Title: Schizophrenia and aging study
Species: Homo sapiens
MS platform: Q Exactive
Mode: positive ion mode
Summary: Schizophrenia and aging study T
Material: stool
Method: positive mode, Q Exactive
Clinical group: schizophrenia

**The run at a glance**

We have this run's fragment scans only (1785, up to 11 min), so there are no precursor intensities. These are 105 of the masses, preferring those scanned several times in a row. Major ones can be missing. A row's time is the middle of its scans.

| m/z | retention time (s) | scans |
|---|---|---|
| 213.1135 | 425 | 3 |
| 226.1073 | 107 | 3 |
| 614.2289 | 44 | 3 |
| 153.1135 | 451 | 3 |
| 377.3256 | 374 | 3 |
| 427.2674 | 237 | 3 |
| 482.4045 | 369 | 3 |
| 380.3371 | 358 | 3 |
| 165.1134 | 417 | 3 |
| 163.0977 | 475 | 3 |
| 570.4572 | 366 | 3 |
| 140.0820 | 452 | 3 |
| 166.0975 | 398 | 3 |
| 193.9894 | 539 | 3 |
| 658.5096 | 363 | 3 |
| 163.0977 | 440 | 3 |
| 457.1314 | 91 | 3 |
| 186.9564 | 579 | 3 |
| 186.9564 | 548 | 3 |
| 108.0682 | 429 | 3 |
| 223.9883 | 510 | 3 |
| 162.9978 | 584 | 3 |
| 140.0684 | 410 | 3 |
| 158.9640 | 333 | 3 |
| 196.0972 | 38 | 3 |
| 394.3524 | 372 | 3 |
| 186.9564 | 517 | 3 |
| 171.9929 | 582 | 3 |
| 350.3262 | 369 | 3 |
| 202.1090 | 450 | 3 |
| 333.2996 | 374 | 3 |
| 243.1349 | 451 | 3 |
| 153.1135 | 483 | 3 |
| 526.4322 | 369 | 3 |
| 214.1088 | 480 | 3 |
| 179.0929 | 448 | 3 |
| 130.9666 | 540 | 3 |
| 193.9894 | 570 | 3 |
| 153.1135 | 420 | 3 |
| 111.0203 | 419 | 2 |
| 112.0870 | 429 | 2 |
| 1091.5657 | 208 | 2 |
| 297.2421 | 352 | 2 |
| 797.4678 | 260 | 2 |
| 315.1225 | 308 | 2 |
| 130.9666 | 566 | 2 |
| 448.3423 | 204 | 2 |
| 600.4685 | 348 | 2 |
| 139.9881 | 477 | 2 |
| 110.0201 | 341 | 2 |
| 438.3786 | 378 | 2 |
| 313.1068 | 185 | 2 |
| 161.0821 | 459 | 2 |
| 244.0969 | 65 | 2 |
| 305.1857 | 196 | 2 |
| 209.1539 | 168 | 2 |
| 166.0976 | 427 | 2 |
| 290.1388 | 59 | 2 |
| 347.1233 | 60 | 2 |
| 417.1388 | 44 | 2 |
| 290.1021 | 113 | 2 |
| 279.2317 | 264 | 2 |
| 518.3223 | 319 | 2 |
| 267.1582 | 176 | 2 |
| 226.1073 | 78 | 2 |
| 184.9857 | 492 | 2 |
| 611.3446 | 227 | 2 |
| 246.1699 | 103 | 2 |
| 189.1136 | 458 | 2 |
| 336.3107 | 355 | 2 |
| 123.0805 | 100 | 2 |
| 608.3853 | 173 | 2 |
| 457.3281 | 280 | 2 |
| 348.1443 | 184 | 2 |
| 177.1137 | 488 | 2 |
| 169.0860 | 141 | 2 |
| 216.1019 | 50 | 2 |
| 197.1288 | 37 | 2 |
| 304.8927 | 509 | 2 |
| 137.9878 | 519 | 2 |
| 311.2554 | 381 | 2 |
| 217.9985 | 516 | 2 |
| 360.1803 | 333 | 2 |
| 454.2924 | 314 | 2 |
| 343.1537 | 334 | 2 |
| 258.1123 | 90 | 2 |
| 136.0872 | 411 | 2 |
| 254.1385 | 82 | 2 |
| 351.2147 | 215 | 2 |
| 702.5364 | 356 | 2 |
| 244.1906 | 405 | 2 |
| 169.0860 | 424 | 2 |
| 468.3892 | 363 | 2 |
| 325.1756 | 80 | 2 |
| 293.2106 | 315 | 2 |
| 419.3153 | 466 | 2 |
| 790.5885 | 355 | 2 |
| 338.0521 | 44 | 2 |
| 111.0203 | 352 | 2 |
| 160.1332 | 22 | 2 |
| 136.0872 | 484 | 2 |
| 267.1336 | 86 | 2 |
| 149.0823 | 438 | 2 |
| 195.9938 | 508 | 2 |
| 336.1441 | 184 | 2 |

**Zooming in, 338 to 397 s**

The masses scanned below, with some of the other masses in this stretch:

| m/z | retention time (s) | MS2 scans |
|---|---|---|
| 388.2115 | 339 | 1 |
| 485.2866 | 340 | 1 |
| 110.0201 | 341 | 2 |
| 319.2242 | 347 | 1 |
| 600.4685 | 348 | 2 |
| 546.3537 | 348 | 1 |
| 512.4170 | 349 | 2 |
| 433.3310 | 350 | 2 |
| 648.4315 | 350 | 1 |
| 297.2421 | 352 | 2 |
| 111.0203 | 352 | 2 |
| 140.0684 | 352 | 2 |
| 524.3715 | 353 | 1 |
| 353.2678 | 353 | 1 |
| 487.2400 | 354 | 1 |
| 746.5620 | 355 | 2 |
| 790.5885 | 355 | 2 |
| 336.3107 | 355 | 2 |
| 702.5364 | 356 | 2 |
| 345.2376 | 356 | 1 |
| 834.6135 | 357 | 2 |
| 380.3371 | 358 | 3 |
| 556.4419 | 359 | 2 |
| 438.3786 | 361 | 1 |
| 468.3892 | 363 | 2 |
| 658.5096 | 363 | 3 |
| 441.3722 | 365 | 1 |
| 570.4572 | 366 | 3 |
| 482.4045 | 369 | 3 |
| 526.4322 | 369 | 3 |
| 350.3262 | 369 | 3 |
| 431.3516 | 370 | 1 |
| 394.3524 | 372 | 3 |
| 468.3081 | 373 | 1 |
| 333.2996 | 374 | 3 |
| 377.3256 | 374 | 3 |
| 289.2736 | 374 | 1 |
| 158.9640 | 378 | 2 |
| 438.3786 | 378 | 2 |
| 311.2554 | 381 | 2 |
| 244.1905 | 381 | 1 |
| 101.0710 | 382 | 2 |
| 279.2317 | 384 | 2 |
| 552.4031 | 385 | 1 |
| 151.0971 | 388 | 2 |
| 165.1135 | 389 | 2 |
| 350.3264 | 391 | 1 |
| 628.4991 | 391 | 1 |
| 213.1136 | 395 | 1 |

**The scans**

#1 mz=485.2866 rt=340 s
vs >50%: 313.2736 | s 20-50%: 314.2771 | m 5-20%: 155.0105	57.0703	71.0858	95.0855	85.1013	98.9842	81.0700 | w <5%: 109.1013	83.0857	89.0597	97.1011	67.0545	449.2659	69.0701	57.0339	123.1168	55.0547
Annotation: [M+H]+ of C22H45O9P. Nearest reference: LPG 16:0; the fit is partial. Belongs to lysophosphatidylglycerol.

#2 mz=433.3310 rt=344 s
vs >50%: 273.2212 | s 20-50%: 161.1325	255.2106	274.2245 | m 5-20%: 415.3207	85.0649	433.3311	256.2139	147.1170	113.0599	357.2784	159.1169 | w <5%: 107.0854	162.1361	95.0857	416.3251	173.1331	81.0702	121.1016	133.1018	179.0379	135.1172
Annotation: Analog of Tigogenin (CC1CCC2(OC1)OC1CC3C4CCC5CC(O)CCC5(C)C4CCC3(C)C1C2C); mass difference +15.9949, +O. 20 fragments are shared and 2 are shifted. That gives C27H44O4 ([M+H]+). Treat the relationship as a lead only.

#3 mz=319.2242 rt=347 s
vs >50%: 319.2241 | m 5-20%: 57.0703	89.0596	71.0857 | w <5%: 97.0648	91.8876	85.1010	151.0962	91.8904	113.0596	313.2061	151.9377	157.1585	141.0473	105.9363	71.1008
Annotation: Ion formula C18H32NaO3+; adduct and structure open. This ion alone may not settle the call.

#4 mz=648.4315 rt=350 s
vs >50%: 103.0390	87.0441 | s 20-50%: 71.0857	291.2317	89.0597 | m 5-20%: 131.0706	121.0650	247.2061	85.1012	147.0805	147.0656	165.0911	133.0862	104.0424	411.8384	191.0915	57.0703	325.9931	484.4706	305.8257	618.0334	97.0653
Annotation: Ion C33H62NO11+, likely [M+NH4]+ of C33H58O11; structure open.
Chance of each structure for C33H58O11 [M+NH4]+: CCCCCCCCCc1ccc(OCCOCCOCCOCCOCCOCCOCCOCCOCC(=O)O)cc1 (in silico) (0.11); CCC(C)CCC(CC)c1ccc(OCCOCCOCCOCCOCCOCCOCCOCCOCC(=O)O)cc1 (0.05); other (0.84)

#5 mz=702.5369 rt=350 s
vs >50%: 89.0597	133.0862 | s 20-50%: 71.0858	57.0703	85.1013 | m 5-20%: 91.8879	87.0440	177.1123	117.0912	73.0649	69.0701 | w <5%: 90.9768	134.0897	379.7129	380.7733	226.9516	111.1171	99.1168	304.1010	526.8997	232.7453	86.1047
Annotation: Ion C35H76NO12+, likely [M+NH4]+ of C35H72O12; structure open. Class: Organooxygen compounds.

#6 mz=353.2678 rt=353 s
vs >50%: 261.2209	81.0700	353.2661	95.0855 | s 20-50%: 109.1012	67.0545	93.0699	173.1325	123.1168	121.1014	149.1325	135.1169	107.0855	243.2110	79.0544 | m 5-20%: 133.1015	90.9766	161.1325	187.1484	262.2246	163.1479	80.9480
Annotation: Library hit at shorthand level: MG 18:3 | C21H36O4 | [M+H]+. Belongs to monoacylglycerol.

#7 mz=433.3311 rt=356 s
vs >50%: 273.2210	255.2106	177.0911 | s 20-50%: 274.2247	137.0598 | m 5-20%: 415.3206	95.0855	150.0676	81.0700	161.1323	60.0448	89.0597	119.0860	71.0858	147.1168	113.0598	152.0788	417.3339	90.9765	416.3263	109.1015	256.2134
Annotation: Ion formula C27H45O4+; adduct and structure open.

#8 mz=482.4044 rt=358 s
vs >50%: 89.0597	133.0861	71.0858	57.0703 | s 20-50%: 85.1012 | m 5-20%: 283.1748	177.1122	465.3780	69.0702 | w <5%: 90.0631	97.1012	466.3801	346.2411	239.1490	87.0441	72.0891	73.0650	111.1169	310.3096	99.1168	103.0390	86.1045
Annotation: Ion C25H56NO7+, likely [M+NH4]+ of C25H52O7; structure open. Class: Organooxygen compounds.

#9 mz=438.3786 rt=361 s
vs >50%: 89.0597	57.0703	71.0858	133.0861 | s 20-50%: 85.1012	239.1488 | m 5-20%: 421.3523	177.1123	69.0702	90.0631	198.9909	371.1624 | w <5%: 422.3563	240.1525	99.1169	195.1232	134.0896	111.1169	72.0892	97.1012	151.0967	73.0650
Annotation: Ion C23H52NO6+, likely [M+NH4]+ of C23H48O6; structure open. Class: Organooxygen compounds.

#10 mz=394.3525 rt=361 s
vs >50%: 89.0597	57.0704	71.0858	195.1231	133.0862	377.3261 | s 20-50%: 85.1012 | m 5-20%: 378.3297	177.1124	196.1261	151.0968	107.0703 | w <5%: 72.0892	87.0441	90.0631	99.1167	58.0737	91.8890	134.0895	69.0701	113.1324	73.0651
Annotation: Ion C21H48NO5+, likely [M+NH4]+ of C21H44O5; structure open. Class: Organooxygen compounds.

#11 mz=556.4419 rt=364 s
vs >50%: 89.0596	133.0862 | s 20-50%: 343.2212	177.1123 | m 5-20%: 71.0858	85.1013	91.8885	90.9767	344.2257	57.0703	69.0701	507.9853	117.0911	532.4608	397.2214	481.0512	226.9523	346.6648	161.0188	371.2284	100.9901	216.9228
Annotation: Ion C28H62NO9+, likely [M+NH4]+ of C28H58O9; structure open. Class: Organooxygen compounds.
Chance of each structure for C28H58O9 [M+NH4]+: Octaethylene glycol monododecyl ether, CCCCCCCCCCCCOCCOCCOCCOCCOCCOCCOCCOCCO (0.47); CCCCCCCOCCOCCOCCOCCOCCOCCOCCOCCOCCCCC (0.06); CCCCCCOCCOCCOCCOCCOCCOCCOCCOCCOCCCCCC (0.03); other (0.44)

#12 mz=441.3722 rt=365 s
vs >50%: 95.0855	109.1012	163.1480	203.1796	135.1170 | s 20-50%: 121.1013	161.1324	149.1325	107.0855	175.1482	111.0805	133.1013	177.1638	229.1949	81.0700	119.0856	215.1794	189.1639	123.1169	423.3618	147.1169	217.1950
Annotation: Ion formula C30H49O2+; adduct and structure open. Class: Prenol lipids.

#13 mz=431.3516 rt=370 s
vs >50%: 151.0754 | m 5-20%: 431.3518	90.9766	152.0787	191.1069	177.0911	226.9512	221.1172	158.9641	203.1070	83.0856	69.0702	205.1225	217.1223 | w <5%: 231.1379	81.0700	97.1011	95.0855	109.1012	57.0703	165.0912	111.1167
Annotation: Ion formula C28H47O3+; adduct and structure open. Class: Prenol lipids.

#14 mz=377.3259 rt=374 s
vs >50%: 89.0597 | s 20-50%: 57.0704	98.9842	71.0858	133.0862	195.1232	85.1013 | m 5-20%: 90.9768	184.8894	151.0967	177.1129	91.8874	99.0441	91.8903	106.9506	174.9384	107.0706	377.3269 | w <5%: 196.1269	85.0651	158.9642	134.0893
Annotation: This mass peaks at the same time as that of scan 10, and together they fit one molecule, C21H44O5, as [M+NH4]+ there and [M+H]+ here. So this ion is probably C21H45O5+.
Chance of each structure for C21H44O5 [M+H]+: 2-[2-[2-(2-tridecoxyethoxy)ethoxy]ethoxy]ethanol, CCCCCCCCCCCCCOCCOCCOCCOCCO (0.40); other (0.60)

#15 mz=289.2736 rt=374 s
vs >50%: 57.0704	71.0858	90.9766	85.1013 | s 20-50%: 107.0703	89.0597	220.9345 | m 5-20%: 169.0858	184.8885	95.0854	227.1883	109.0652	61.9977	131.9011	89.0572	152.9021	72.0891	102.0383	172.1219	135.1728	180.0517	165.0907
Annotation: Ion C17H37O3+, likely [M+H]+ of C17H36O3; structure open. Class: Organooxygen compounds. A better scan would help confirm this.
Chance of each structure for C17H36O3 [M+H]+: 2-(2-tridecoxyethoxy)ethanol, CCCCCCCCCCCCCOCCOCCO (0.27); 2-[2-(11-methyldodecoxy)ethoxy]ethanol, CC(C)CCCCCCCCCCOCCOCCO (0.04); other (0.69)

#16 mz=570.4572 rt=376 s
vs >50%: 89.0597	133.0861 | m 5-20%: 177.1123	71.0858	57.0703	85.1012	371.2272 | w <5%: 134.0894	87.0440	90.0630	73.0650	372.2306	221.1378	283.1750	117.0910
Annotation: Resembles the [M+NH4]+ spectrum of Polidocanol (CCCCCCCCCCCCOCCOCCOCCOCCOCCOCCOCCOCCOCCO, m/z 600.4681); the precursor differs by -CH2O. (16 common, 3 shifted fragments) That gives C29H60O9 ([M+NH4]+). The formula is firmer than the structure.

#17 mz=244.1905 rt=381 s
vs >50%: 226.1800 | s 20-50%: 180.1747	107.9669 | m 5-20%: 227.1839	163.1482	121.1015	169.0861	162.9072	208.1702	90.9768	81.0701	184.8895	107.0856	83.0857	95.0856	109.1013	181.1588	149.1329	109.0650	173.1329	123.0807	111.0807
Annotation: Ion C13H26NO3+, likely [M+H]+ of C13H25NO3; structure open. Class: Fatty Acyls.
Chance of each structure for C13H25NO3 [M+H]+: 13-amino-13-oxotridecanoic acid, NC(=O)CCCCCCCCCCCC(=O)O (in silico) (0.13); N-Undecanoylglycine, CCCCCCCCCCC(=O)NCC(=O)O (0.05); other (0.82)

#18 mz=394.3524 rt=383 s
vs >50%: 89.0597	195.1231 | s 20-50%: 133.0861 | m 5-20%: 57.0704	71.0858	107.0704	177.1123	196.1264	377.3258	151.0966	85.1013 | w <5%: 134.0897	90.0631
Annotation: Ion C21H48NO5+, likely [M+NH4]+ of C21H44O5; structure open. Class: Organooxygen compounds.

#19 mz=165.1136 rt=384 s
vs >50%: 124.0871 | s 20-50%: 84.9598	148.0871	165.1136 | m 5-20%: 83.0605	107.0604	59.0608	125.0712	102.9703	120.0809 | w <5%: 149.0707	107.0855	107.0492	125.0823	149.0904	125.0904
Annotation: Ion formula C8H13N4+; adduct and structure open.

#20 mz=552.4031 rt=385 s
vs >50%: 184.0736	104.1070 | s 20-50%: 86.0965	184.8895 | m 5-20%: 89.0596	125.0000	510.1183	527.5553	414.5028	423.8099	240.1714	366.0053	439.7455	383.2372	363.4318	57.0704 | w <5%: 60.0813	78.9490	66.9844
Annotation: Level 3: LPC 20:0 | C28H58NO7P | [M+H]+.

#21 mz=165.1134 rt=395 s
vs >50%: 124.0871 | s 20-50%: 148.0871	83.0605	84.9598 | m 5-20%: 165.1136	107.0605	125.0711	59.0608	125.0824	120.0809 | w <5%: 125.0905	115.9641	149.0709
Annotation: Ion formula C8H13N4+; adduct and structure open.

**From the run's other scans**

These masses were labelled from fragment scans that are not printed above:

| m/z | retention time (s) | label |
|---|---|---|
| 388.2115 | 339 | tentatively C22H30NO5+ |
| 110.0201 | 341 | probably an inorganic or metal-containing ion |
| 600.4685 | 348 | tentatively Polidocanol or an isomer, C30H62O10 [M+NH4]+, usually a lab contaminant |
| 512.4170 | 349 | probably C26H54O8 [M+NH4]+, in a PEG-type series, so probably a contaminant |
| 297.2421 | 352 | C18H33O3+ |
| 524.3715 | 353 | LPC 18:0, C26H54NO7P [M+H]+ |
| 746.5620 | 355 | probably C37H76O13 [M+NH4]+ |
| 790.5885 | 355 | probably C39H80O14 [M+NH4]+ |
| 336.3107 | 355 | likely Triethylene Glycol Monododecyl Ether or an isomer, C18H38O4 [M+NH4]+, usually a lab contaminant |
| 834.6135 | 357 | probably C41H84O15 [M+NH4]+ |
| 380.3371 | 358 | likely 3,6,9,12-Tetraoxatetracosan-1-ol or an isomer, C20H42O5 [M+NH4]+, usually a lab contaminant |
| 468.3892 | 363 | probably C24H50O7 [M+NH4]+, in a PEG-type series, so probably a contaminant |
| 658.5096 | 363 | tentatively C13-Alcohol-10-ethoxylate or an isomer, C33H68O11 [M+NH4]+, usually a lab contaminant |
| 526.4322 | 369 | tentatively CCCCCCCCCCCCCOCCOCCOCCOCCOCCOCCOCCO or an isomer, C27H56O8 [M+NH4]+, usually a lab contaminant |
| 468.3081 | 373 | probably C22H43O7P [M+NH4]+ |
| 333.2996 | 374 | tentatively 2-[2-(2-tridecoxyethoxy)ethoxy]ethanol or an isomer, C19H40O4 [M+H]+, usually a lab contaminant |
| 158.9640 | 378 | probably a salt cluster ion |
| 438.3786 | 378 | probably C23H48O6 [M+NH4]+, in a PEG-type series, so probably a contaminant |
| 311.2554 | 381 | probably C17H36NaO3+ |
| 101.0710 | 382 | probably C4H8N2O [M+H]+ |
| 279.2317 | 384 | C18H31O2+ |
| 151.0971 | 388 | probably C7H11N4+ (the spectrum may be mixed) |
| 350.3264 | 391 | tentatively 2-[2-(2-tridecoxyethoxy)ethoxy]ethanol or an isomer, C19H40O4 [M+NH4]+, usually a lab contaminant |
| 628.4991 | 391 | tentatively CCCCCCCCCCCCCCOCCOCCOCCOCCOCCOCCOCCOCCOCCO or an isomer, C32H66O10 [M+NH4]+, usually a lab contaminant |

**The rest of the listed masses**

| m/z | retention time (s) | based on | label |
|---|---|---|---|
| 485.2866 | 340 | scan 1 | tentatively LPG 16:0 or an isomer, C22H45O9P [M+H]+ |
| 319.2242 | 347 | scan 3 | probably C18H32NaO3+ |
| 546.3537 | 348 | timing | probably [M+Na]+ of the molecule that gives 524.3715 (LPC 18:0) |
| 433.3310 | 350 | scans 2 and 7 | probably C27H44O4 [M+H]+ |
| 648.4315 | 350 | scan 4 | probably C33H58O11 [M+NH4]+ |
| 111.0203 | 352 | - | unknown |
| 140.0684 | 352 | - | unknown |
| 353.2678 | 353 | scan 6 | putatively MG 18:3, C21H36O4 [M+H]+ |
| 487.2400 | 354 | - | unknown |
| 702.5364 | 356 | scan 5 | probably C35H72O12 [M+NH4]+ |
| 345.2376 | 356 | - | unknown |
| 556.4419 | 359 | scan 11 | probably C28H58O9 [M+NH4]+, in a PEG-type series, so probably a contaminant |
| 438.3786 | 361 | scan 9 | probably C23H48O6 [M+NH4]+, in a PEG-type series, so probably a contaminant |
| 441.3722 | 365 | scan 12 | C30H49O2+ |
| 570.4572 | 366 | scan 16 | probably C29H60O9 [M+NH4]+, in a PEG-type series, so probably a contaminant |
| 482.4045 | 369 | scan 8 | probably C25H52O7 [M+NH4]+, in a PEG-type series, so probably a contaminant |
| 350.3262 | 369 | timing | probably [M+NH4]+ of the molecule that gives 333.2996 (tentatively 2-[2-(2-tridecoxyethoxy)ethoxy]ethanol or an isomer), usually a lab contaminant |
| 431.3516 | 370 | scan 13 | C28H47O3+ |
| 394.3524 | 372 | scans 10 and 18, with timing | probably [M+NH4]+ of the molecule that gives 377.3256 (C21H44O5) |
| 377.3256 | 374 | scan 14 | probably C21H44O5 [M+H]+ |
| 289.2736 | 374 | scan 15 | probably C17H36O3 [M+H]+ |
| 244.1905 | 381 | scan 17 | probably C13H25NO3 [M+H]+ |
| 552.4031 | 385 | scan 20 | LPC 20:0, C28H58NO7P [M+H]+ |
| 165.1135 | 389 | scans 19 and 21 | C8H13N4+ |
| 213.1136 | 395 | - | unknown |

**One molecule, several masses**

- At 353 s, 2 masses probably come from one molecule, LPC 18:0 (C26H54NO7P): 524.3715 [M+H]+ and 546.3537 [M+Na]+.
- At 374 s, 2 masses probably come from one molecule, tentatively 2-[2-(2-tridecoxyethoxy)ethoxy]ethanol or an isomer (C19H40O4), usually a lab contaminant: 333.2996 [M+H]+ and 350.3262 [M+NH4]+.
- At 374 s, 2 masses probably come from one molecule, C21H44O5: 377.3256 [M+H]+ and 394.3524 [M+NH4]+.